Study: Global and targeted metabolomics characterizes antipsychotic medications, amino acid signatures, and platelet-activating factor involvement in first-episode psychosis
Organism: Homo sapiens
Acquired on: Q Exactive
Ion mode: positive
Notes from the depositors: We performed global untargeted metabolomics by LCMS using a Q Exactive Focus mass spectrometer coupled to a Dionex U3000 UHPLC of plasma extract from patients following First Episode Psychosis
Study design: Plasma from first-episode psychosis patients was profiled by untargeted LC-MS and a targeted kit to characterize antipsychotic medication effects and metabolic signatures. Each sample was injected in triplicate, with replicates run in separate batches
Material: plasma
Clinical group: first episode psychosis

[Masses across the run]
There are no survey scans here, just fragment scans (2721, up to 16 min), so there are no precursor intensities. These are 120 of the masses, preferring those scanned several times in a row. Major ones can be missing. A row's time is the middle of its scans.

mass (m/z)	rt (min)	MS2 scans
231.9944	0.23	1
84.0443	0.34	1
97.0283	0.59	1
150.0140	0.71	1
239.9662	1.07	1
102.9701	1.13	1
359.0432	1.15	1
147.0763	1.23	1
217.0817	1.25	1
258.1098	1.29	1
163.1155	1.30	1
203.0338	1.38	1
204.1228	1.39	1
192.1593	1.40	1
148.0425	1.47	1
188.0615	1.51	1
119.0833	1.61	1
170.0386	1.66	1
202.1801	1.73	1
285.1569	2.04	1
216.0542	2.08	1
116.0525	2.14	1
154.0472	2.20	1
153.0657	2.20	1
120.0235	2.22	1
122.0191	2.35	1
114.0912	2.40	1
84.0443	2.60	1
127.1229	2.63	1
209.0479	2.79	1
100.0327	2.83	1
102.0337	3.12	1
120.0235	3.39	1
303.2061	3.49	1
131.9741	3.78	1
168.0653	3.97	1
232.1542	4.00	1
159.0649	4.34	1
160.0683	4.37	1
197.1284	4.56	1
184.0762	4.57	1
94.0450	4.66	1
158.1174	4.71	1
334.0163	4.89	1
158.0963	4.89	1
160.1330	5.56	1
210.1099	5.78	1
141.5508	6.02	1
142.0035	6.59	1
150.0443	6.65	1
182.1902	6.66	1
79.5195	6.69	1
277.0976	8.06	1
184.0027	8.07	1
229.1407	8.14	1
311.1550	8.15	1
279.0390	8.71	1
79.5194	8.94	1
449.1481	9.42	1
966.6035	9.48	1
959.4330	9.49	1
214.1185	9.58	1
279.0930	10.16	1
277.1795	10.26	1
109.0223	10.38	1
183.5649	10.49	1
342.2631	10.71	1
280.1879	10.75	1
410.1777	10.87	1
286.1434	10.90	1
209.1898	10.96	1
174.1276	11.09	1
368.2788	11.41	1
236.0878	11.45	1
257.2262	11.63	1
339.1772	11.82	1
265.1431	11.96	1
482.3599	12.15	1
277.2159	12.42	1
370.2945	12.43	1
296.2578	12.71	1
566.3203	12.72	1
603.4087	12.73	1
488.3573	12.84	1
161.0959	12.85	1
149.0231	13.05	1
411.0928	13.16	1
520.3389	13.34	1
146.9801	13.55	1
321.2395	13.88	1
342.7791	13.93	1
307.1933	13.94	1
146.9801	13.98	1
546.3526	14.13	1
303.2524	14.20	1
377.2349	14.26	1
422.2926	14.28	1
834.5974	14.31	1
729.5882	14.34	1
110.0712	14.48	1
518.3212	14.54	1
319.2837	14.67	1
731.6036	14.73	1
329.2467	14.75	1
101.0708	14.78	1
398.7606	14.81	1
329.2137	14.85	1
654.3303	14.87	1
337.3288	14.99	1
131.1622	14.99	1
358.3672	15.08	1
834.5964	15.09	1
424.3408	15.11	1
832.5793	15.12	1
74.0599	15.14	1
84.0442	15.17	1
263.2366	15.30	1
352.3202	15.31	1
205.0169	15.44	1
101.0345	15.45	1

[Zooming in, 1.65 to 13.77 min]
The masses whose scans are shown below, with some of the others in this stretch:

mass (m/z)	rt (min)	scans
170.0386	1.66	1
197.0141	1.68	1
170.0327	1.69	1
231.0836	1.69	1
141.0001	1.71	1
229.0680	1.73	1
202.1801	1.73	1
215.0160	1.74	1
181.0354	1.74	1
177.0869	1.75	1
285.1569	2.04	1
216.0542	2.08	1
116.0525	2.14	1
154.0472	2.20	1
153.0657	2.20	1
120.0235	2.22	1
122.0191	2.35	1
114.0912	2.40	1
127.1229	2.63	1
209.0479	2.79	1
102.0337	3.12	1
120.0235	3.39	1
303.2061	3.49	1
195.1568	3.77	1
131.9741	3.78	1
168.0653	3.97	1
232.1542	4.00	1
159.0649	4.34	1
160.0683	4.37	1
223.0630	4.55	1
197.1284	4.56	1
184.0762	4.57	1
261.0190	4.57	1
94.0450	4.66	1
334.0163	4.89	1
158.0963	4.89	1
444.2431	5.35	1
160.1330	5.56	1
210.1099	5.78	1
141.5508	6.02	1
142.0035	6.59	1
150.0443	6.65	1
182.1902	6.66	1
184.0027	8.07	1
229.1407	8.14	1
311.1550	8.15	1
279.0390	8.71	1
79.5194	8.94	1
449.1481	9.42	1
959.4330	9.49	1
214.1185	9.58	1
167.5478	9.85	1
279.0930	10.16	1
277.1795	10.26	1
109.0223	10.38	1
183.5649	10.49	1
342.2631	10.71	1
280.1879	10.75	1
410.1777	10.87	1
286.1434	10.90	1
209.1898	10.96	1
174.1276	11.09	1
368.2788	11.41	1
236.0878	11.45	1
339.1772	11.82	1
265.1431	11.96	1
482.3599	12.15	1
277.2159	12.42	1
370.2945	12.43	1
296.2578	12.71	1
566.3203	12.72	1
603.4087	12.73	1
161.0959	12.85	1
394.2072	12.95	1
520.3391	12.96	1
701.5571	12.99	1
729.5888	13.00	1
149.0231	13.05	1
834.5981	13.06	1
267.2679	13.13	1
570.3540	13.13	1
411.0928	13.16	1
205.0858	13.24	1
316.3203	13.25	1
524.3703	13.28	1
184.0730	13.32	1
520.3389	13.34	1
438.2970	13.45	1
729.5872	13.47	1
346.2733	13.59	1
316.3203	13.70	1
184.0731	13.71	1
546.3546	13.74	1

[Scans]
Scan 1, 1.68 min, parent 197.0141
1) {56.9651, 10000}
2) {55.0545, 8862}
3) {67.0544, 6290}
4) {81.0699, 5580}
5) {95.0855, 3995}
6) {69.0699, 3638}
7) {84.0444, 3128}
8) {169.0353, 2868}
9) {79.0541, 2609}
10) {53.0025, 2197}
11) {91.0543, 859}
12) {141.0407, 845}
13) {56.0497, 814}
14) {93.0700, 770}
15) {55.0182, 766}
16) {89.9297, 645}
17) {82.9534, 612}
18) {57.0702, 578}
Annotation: Unassigned.

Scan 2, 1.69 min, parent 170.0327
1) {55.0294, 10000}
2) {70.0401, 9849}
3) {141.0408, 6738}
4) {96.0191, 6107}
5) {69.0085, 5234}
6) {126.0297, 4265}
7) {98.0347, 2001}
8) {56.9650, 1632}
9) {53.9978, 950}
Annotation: By mass alone: 96.0191 C3H2N3O+, 70.0401 C2H4N3+, 69.0085 C2HN2O+, 55.0294 C2H3N2+.

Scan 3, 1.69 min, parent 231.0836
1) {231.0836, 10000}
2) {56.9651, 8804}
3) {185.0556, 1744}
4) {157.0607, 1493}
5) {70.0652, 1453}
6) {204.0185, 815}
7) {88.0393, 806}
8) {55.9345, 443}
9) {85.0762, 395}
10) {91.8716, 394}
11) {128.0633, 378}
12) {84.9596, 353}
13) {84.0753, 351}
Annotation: By mass alone: 157.0607 C6H9N2O3+, 88.0393 C3H6NO2+, 70.0652 C4H8N+. Possible markers: 70.0652 (proline immonium).

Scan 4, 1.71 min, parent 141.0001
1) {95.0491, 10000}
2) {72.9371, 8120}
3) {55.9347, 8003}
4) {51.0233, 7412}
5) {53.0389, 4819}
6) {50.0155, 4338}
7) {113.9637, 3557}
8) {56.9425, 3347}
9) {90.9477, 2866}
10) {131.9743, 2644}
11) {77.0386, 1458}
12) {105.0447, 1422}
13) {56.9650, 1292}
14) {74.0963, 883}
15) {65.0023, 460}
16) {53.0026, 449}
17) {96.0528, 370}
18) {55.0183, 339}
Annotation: The ion is C6H5O2S+. Some main peaks are unassigned, so the spectrum may be mixed.

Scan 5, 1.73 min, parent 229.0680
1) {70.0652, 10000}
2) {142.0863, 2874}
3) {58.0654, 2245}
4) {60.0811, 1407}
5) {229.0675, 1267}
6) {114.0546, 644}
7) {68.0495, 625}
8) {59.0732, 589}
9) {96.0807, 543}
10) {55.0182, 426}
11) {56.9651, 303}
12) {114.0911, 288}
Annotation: By mass alone: 70.0652 C4H8N+, 68.0495 C4H6N+, 58.0654 C3H8N+. Possible markers: 70.0652 (proline immonium).

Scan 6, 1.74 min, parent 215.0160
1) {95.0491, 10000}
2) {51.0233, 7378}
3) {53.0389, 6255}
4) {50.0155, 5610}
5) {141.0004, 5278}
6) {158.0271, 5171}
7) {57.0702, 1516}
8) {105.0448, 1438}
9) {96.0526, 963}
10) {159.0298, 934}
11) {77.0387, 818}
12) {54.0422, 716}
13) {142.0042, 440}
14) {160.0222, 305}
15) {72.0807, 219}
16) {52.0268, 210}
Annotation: Tentative composition C6H8NaO7+. This ion alone may not settle the call.
Annotated peaks: 50.0155: C4H2+•; 51.0233: C4H3+ (loss of C2H5NaO7); 53.0389: C4H5+ (loss of C2H3NaO7)

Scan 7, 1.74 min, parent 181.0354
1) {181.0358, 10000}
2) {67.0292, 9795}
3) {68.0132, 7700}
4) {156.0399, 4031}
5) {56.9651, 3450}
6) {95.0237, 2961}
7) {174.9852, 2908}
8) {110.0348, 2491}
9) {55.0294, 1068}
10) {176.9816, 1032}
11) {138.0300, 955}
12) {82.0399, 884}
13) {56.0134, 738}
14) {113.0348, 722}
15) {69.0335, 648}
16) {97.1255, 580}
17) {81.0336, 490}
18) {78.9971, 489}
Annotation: Ion C6H5N4O3+, likely [M+H]+ of C6H4N4O3; structure open.
Annotated peaks: 55.0294: C2H3N2+ (loss of C4H2N2O3); 56.0134: C2H2NO+ (loss of C4H3N3O2); 67.0292: C3H3N2+ (loss of C3H2N2O3); 68.0132: C3H2NO+ (loss of C3H3N3O2); 82.0399: C3H4N3+ (loss of C3HNO3); 95.0237: C4H3N2O+ (loss of C2H2N2O2); 110.0348: C4H4N3O+ (loss of C2HNO2); 113.0348: C4H5N2O2+ (loss of C2N2O); 138.0300: C5H4N3O2+ (loss of HNCO); 181.0358: C6H5N4O3+ (precursor)
Ranked candidates for C6H4N4O3 [M+H]+: Violapterin, Oc1cnc2c(O)nc(O)nc2n1: 24%; O=c1cnc2[nH]c(=O)[nH]c(=O)c2[nH]1: 6%; 3-methylpurine-2,6,8-trione, Cn1c(=O)[nH]c(=O)c2c1=NC(=O)N=2: 3%; something else: 67%

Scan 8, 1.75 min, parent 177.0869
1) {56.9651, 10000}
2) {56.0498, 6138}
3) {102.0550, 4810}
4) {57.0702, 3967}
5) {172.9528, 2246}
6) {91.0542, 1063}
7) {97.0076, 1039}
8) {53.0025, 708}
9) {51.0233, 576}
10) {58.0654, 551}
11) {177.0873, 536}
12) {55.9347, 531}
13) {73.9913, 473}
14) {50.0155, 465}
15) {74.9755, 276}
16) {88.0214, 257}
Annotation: Tentative composition C6H13N2O4+.
Annotated peaks: 51.0233: C4H3+; 53.0025: C3HO+; 56.0498: C3H6N+ (loss of C3H7NO4); 57.0702: C4H9+ (loss of C2H4N2O4); 58.0654: C3H8N+ (loss of C3H5NO4); 102.0550: C4H8NO2+ (loss of C2H5NO2); 177.0873: C6H13N2O4+ (precursor)

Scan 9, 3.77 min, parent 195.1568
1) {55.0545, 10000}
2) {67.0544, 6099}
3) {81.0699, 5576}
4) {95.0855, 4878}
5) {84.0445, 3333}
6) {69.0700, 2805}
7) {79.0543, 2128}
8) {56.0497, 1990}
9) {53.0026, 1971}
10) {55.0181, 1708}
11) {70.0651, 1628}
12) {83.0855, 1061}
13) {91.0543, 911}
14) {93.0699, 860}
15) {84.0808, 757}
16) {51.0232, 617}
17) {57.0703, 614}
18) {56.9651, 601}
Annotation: Tentative composition C12H20NO+. The selected precursor is its M+1 isotope peak.

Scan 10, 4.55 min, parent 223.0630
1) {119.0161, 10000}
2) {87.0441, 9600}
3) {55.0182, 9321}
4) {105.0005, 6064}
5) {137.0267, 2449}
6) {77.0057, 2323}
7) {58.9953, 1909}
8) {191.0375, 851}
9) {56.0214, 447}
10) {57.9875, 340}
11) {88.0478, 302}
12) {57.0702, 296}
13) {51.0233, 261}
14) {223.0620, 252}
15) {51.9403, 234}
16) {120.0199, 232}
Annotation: Tentatively methyl 3-(3-methoxy-3-oxopropyl)sulfinylpropanoate, COC(=O)CCS(=O)CCC(=O)OC (C8H14O5S, [M+H]+). Likely class: Carboxylic acids and derivatives.
Annotated peaks: 55.0182: C3H3O+ (loss of C5H12O4S); 58.9953: C2H3S+ (loss of C6H12O5); 77.0057: C2H5OS+ (loss of C6H10O4); 87.0441: C4H7O2+ (loss of C4H8O3S); 105.0005: C3H5O2S+ (loss of C5H10O3); 119.0161: C4H7O2S+ (loss of C4H8O3); 137.0267: C4H9O3S+ (loss of C4H6O2); 191.0375: C7H11O4S+ (loss of CH4O); 223.0620: C8H15O5S+ (precursor)
Ranked candidates for C8H14O5S [M+H]+: methyl 3-(3-methoxy-3-oxopropyl)sulfinylpropanoate, COC(=O)CCS(=O)CCC(=O)OC: 61%; something else: 39%

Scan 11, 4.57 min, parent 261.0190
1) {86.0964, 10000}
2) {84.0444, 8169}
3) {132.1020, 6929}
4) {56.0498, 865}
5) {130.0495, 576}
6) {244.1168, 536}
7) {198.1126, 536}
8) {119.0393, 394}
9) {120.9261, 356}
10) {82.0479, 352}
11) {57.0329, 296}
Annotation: Elutes with scan 10, and the two masses fit one molecule, C8H14O5S, as [M+H]+ there and [M+K]+ here. From this scan alone: By mass alone: 130.0495 C5H8NO3+, 84.0444 C4H6NO+, 56.0498 C3H6N+. Possible markers: 84.0444 (glutamate or glutamine fragment).

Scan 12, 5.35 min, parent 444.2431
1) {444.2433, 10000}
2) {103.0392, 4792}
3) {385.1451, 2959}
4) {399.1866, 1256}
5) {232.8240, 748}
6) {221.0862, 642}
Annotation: Mass differences fit C2H7N to 399.1866. By mass alone: 103.0392 C4H7O3+.

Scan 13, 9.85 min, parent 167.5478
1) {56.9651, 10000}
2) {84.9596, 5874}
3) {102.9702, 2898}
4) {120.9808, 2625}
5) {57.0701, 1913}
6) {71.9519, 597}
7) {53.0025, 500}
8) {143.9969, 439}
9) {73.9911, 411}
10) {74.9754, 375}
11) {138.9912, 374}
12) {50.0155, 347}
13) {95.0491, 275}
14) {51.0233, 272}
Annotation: Reads as inorganic or metal-containing ion.

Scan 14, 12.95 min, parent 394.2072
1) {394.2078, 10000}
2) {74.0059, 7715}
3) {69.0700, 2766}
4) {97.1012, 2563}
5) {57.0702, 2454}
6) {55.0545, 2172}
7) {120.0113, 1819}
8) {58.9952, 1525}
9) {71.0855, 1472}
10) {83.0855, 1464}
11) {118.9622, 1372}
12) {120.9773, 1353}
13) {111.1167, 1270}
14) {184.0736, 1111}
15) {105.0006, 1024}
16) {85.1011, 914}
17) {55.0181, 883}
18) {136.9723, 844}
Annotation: Ion C18H36NO4S2+, likely [M+H]+ of C18H35NO4S2; structure open. Likely class: Carboxylic acids and derivatives.
Annotated peaks: 55.0181: C3H3O+; 55.0545: C4H7+; 57.0702: C4H9+; 58.9952: C2H3S+; 69.0700: C5H9+; 71.0855: C5H11+; 74.0059: C2H4NS+; 83.0855: C6H11+; 85.1011: C6H13+; 97.1012: C7H13+; 105.0006: C3H5O2S+; 111.1167: C8H15+; 118.9622: C3H3OS2+; 120.0113: C3H6NO2S+; 120.9773: C3H5OS2+; 136.9723: C3H5O2S2+; 394.2078: C18H36NO4S2+ (precursor)
Ranked candidates for C18H35NO4S2 [M+H]+: CCCCCCCCCCCCOC(=O)CCSSCC(N)C(=O)O (in silico): 21%; something else: 79%

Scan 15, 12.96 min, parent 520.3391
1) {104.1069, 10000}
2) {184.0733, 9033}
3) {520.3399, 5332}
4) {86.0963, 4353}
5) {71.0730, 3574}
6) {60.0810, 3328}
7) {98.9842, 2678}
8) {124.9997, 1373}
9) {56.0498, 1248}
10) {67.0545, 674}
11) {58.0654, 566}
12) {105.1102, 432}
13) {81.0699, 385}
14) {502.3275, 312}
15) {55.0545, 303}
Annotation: [M+H]+ of LPC 18:2, C26H50NO7P (rule-based lipid annotation).
Annotated peaks: 56.0498: C3H6N+; 58.0654: C3H8N+; 60.0810: C3H10N+; 67.0545: C5H7+; 86.0963: C5H12N+; 98.9842: H4O4P+; 104.1069: C5H14NO+; 124.9997: C2H6O4P+; 184.0733: C5H15NO4P+; 520.3399: C26H51NO7P+ (precursor)

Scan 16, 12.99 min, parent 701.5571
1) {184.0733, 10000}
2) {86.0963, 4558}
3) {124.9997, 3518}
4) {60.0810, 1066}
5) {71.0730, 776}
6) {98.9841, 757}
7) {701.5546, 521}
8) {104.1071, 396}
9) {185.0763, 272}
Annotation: Fragments are those of a sphingomyelin. Mass fits SM 34:2;O2, C39H77N2O6P, as [M+H]+.
Annotated peaks: 60.0810: C3H10N+; 86.0963: C5H12N+; 98.9841: H4O4P+; 124.9997: C2H6O4P+; 184.0733: C5H15NO4P+; 701.5546: C39H78N2O6P+ (precursor)

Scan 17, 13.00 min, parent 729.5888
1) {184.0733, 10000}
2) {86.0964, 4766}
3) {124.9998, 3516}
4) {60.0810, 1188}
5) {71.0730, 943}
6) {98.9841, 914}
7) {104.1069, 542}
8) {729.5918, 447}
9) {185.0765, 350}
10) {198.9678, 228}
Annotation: Fragments are those of a sphingomyelin. Mass fits SM 36:2;O2, C41H81N2O6P, as [M+H]+.
Annotated peaks: 60.0810: C3H10N+; 86.0964: C5H12N+; 98.9841: H4O4P+; 104.1069: C5H14NO+; 124.9998: C2H6O4P+; 184.0733: C5H15NO4P+; 729.5918: C41H82N2O6P+ (precursor)

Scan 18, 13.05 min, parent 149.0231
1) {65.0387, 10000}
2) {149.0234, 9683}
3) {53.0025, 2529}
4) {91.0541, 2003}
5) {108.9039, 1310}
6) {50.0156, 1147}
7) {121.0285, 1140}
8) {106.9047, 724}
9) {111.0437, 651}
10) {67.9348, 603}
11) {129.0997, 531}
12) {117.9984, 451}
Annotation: The ion is C8H5O3+. Possibly formed in the source.
Annotated peaks: 50.0156: C4H2+•; 53.0025: C3HO+ (loss of C5H4O2); 65.0387: C5H5+ (loss of C3O3); 121.0285: C7H5O2+ (loss of CO); 149.0234: C8H5O3+ (precursor)

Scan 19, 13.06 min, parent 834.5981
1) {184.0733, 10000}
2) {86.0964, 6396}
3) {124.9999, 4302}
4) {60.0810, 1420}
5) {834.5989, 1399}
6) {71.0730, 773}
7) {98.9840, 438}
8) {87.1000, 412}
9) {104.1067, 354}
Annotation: PC 40:6, C48H84NO8P, [M+H]+; phosphatidylcholine by its class-specific fragments.
Annotated peaks: 60.0810: C3H10N+; 86.0964: C5H12N+; 98.9840: H4O4P+; 124.9999: C2H6O4P+; 184.0733: C5H15NO4P+; 834.5989: C48H85NO8P+ (precursor)

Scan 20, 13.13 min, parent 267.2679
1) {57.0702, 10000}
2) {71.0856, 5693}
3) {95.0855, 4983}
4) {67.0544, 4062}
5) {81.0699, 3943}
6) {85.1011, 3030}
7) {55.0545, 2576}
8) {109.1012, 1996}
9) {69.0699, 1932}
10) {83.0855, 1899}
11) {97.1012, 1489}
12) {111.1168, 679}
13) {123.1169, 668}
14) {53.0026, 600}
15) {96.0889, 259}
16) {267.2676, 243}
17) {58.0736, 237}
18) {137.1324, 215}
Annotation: The ion is C18H35O+.
Annotated peaks: 55.0545: C4H7+; 57.0702: C4H9+; 67.0544: C5H7+; 69.0699: C5H9+ (loss of C13H26O); 71.0856: C5H11+ (loss of C13H24O); 81.0699: C6H9+ (loss of C12H26O); 83.0855: C6H11+ (loss of C12H24O); 85.1011: C6H13+ (loss of C12H22O); 95.0855: C7H11+ (loss of C11H24O); 97.1012: C7H13+ (loss of C11H22O); 109.1012: C8H13+ (loss of C10H22O); 111.1168: C8H15+ (loss of C10H20O); 123.1169: C9H15+ (loss of C9H20O); 267.2676: C18H35O+ (precursor)
Ranked candidates for C18H34O [M+H]+: octadec-1-yn-3-ol, C#CC(O)CCCCCCCCCCCCCCC: 5%; octadec-1-en-5-one, C=CCCC(=O)CCCCCCCCCCCCC: 5%; octadec-17-en-6-one, C=CCCCCCCCCCCC(=O)CCCCC: 4%; something else: 86%

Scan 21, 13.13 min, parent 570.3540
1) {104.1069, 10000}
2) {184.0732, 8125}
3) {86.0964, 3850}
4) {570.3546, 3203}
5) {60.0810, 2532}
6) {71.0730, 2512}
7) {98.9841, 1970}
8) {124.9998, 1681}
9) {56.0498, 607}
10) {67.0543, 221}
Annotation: [M+H]+ of LPC 22:5, C30H52NO7P (rule-based lipid annotation).
Annotated peaks: 56.0498: C3H6N+; 60.0810: C3H10N+; 86.0964: C5H12N+; 98.9841: H4O4P+; 104.1069: C5H14NO+; 124.9998: C2H6O4P+; 184.0732: C5H15NO4P+; 570.3546: C30H53NO7P+ (precursor)

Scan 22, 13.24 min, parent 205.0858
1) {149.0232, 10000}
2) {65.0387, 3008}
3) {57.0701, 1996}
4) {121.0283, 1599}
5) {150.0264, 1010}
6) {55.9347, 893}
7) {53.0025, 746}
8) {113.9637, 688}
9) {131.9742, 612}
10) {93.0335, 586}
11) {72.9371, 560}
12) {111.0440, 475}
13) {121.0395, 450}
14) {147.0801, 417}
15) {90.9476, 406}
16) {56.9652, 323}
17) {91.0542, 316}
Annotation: The ion is C12H13O3+. Likely class: Benzene and substituted derivatives.
Annotated peaks: 53.0025: C3HO+ (loss of C9H12O2); 57.0701: C4H9+ (loss of C8H4O3); 65.0387: C5H5+ (loss of C7H8O3); 93.0335: C6H5O+ (loss of C6H8O2); 111.0440: C6H7O2+ (loss of C6H6O); 121.0283: C7H5O2+ (loss of C5H8O); 147.0801: C10H11O+ (loss of C2H2O2); 149.0232: C8H5O3+ (loss of C4H8)

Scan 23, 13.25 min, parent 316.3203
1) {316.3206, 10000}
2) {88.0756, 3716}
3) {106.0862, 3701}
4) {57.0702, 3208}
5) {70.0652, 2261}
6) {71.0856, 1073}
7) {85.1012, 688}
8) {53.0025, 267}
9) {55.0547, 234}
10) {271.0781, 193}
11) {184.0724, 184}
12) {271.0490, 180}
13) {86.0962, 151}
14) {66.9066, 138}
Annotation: The ion is C19H42NO2+.
Annotated peaks: 55.0547: C4H7+; 57.0702: C4H9+; 71.0856: C5H11+; 85.1012: C6H13+; 316.3206: C19H42NO2+ (precursor)

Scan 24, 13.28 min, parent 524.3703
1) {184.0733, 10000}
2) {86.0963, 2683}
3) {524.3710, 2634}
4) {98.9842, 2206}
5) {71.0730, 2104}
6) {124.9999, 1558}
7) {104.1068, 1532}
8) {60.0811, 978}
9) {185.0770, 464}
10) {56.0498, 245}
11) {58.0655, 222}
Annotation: lysophosphatidylcholine; LPC 18:0; C26H54NO7P; [M+H]+.
Annotated peaks: 60.0811: C3H10N+; 86.0963: C5H12N+; 98.9842: H4O4P+; 104.1068: C5H14NO+; 124.9999: C2H6O4P+; 184.0733: C5H15NO4P+; 524.3710: C26H55NO7P+ (precursor)

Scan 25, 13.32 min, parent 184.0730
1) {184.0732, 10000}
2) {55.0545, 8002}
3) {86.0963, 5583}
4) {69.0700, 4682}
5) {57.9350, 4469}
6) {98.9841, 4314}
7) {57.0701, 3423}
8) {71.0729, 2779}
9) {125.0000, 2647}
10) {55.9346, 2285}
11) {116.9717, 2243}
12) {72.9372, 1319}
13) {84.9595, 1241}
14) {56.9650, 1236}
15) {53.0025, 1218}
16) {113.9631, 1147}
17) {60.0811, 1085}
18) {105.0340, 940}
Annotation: The ion is C5H15NO4P+. Possibly formed in the source.
Annotated peaks: 53.0025: C3HO+; 55.0545: C4H7+; 57.0701: C4H9+ (loss of CH6NO4P); 60.0811: C3H10N+ (loss of C2H5O4P); 69.0700: C5H9+; 86.0963: C5H12N+ (loss of H3PO4); 98.9841: H4O4P+ (loss of C5H11N); 125.0000: C2H6O4P+ (loss of C3H9N); 184.0732: C5H15NO4P+ (precursor)

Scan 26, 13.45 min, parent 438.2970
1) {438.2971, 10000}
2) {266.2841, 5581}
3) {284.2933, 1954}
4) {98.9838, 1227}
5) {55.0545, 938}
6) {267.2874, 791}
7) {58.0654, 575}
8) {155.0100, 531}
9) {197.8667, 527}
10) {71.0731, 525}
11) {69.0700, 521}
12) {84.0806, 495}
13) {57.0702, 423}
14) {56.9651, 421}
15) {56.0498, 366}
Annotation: Ion C21H45NO6P+, likely [M+H]+ of C21H44NO6P; structure open.
Annotated peaks: 55.0545: C4H7+; 56.0498: C3H6N+; 57.0702: C4H9+; 58.0654: C3H8N+; 69.0700: C5H9+; 84.0806: C5H10N+; 98.9838: H4O4P+; 155.0100: C3H8O5P+; 266.2841: C18H36N+ (loss of C3H9O6P); 438.2971: C21H45NO6P+ (precursor)
Ranked candidates for C21H44NO6P [M+H]+: CCCCCCCCCCCCCCC=CNCCOP(=O)(O)OCC(O)CO (in silico): 6%; CCCCCCCCCCCCCCC=COCC(CO)OP(=O)(O)OCCN: 5%; something else: 89%

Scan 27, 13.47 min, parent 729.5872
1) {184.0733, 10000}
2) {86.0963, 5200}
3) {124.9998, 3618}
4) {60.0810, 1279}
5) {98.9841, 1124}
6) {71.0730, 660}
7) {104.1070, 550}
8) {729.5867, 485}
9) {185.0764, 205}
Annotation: SM 36:2;O2, C41H81N2O6P, [M+H]+; sphingomyelin by its class-specific fragments.
Annotated peaks: 60.0810: C3H10N+; 86.0963: C5H12N+; 98.9841: H4O4P+; 104.1070: C5H14NO+; 124.9998: C2H6O4P+; 184.0733: C5H15NO4P+; 729.5867: C41H82N2O6P+ (precursor)

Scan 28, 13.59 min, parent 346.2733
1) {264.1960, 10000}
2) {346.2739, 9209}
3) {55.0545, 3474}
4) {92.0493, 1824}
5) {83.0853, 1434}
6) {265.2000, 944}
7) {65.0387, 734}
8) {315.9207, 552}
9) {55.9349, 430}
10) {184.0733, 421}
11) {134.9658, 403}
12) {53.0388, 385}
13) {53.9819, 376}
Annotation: The ion is C22H36NO2+.
Annotated peaks: 55.0545: C4H7+; 65.0387: C5H5+; 83.0853: C6H11+; 92.0493: C6H6N+; 264.1960: C16H26NO2+ (loss of C6H10); 346.2739: C22H36NO2+ (precursor)

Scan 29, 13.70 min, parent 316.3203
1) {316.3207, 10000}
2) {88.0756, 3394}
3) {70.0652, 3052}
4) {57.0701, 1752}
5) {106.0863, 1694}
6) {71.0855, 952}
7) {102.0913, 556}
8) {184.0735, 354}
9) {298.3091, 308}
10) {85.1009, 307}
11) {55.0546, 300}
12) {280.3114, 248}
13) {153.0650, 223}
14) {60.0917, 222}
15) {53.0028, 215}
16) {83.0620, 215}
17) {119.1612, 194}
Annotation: The ion is C19H42NO2+.
Annotated peaks: 55.0546: C4H7+; 57.0701: C4H9+; 71.0855: C5H11+; 85.1009: C6H13+; 298.3091: C19H40NO+ (loss of H2O); 316.3207: C19H42NO2+ (precursor)

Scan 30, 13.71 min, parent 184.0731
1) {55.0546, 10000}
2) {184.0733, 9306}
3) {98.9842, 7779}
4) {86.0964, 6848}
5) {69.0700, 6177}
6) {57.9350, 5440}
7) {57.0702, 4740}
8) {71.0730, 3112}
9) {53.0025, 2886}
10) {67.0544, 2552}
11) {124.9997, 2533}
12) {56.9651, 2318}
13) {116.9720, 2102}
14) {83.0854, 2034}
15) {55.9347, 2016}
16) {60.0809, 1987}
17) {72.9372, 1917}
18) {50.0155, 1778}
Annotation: The ion is C5H15NO4P+. Possibly formed in the source.
Annotated peaks: 53.0025: C3HO+; 55.0546: C4H7+; 57.0702: C4H9+ (loss of CH6NO4P); 60.0809: C3H10N+ (loss of C2H5O4P); 67.0544: C5H7+; 69.0700: C5H9+; 86.0964: C5H12N+ (loss of H3PO4); 98.9842: H4O4P+ (loss of C5H11N); 124.9997: C2H6O4P+ (loss of C3H9N); 184.0733: C5H15NO4P+ (precursor)

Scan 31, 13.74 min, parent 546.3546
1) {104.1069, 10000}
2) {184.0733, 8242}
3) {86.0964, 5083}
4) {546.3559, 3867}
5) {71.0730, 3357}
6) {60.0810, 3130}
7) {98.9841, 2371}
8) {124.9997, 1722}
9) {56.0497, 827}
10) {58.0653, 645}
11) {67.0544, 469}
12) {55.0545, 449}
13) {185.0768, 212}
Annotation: Fragments are those of a lysophosphatidylcholine. Mass fits LPC 20:3, C28H52NO7P, as [M+H]+.
Annotated peaks: 55.0545: C4H7+; 56.0497: C3H6N+; 58.0653: C3H8N+; 60.0810: C3H10N+; 67.0544: C5H7+; 86.0964: C5H12N+; 98.9841: H4O4P+; 104.1069: C5H14NO+; 124.9997: C2H6O4P+; 184.0733: C5H15NO4P+; 546.3559: C28H53NO7P+ (precursor)

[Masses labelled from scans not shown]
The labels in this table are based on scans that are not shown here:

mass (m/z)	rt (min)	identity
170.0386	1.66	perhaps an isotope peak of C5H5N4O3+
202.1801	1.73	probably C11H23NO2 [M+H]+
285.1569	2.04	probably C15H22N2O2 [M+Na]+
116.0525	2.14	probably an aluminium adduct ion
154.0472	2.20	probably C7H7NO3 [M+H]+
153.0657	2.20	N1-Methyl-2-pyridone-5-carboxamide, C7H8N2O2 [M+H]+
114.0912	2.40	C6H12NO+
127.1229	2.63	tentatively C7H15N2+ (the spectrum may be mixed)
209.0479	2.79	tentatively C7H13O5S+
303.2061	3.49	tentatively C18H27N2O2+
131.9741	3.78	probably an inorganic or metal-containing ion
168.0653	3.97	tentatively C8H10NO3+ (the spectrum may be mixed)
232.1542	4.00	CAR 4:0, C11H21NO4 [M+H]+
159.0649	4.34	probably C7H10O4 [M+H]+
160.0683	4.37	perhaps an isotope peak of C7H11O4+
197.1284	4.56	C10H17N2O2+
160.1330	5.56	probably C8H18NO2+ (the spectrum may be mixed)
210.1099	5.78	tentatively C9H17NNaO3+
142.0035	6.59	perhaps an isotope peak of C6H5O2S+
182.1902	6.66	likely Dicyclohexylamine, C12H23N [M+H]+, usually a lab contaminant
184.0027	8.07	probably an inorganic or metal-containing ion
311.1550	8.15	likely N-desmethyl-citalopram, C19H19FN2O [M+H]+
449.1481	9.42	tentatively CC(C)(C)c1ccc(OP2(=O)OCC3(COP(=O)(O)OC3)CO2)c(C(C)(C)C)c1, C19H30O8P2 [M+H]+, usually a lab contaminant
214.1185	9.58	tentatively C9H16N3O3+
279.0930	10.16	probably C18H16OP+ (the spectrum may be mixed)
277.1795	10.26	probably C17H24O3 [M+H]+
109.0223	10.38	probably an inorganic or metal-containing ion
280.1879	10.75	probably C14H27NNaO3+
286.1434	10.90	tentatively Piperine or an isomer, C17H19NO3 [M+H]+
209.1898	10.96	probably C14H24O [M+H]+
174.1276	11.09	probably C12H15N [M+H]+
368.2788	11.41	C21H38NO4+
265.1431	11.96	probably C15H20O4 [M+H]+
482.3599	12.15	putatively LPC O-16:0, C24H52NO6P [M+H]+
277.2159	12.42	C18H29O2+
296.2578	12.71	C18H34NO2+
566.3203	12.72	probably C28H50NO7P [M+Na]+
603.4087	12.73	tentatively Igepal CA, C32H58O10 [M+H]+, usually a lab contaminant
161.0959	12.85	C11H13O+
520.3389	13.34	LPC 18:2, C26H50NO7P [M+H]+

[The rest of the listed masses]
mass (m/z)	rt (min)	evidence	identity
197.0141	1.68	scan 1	unlabelled
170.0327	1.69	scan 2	unlabelled
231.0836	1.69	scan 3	unlabelled
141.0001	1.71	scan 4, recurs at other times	probably C6H5O2S+ (the spectrum may be mixed) (perhaps background, or a peak's tail)
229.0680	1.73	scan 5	unlabelled
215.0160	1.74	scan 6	tentatively C6H8NaO7+
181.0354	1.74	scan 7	probably C6H4N4O3 [M+H]+
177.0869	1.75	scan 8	tentatively C6H13N2O4+
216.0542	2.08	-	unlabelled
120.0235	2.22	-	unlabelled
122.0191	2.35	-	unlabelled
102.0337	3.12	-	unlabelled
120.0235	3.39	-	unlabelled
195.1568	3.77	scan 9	perhaps an isotope peak of C12H20NO+
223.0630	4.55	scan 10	tentatively methyl 3-(3-methoxy-3-oxopropyl)sulfinylpropanoate, C8H14O5S [M+H]+
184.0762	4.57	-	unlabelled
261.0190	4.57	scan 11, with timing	probably [M+K]+ of the molecule that gives 223.0630 (C8H14O5S)
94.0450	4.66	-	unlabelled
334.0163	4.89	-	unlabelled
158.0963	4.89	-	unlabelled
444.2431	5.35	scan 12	unlabelled
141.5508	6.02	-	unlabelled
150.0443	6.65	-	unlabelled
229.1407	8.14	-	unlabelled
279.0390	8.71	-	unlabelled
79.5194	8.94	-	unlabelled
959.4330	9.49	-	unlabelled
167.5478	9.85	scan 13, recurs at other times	probably an inorganic or metal-containing ion (perhaps background, or a peak's tail)
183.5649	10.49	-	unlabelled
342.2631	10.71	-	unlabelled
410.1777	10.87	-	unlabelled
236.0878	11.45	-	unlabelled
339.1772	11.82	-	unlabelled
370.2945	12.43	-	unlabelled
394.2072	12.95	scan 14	probably C18H35NO4S2 [M+H]+
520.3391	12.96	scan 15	LPC 18:2, C26H50NO7P [M+H]+
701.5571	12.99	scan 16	SM 34:2;O2, C39H77N2O6P [M+H]+
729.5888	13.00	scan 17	SM 36:2;O2, C41H81N2O6P [M+H]+
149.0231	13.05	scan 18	C8H5O3+
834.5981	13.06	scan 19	PC 40:6, C48H84NO8P [M+H]+
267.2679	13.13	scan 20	C18H35O+
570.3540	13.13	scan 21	LPC 22:5, C30H52NO7P [M+H]+
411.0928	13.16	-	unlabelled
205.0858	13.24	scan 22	C12H13O3+
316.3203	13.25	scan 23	C19H42NO2+
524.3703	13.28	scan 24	LPC 18:0, C26H54NO7P [M+H]+
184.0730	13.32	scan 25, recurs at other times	C5H15NO4P+ (perhaps background, or a peak's tail)
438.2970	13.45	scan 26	probably C21H44NO6P [M+H]+
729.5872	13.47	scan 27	SM 36:2;O2, C41H81N2O6P [M+H]+
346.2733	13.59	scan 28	C22H36NO2+
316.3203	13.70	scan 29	C19H42NO2+
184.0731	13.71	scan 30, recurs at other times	C5H15NO4P+ (perhaps background, or a peak's tail)
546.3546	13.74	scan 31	LPC 20:3, C28H52NO7P [M+H]+

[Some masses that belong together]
- At 4.55 min, 2 masses probably come from one molecule, tentatively methyl 3-(3-methoxy-3-oxopropyl)sulfinylpropanoate (C8H14O5S): 223.0630 [M+H]+ and 261.0190 [M+K]+.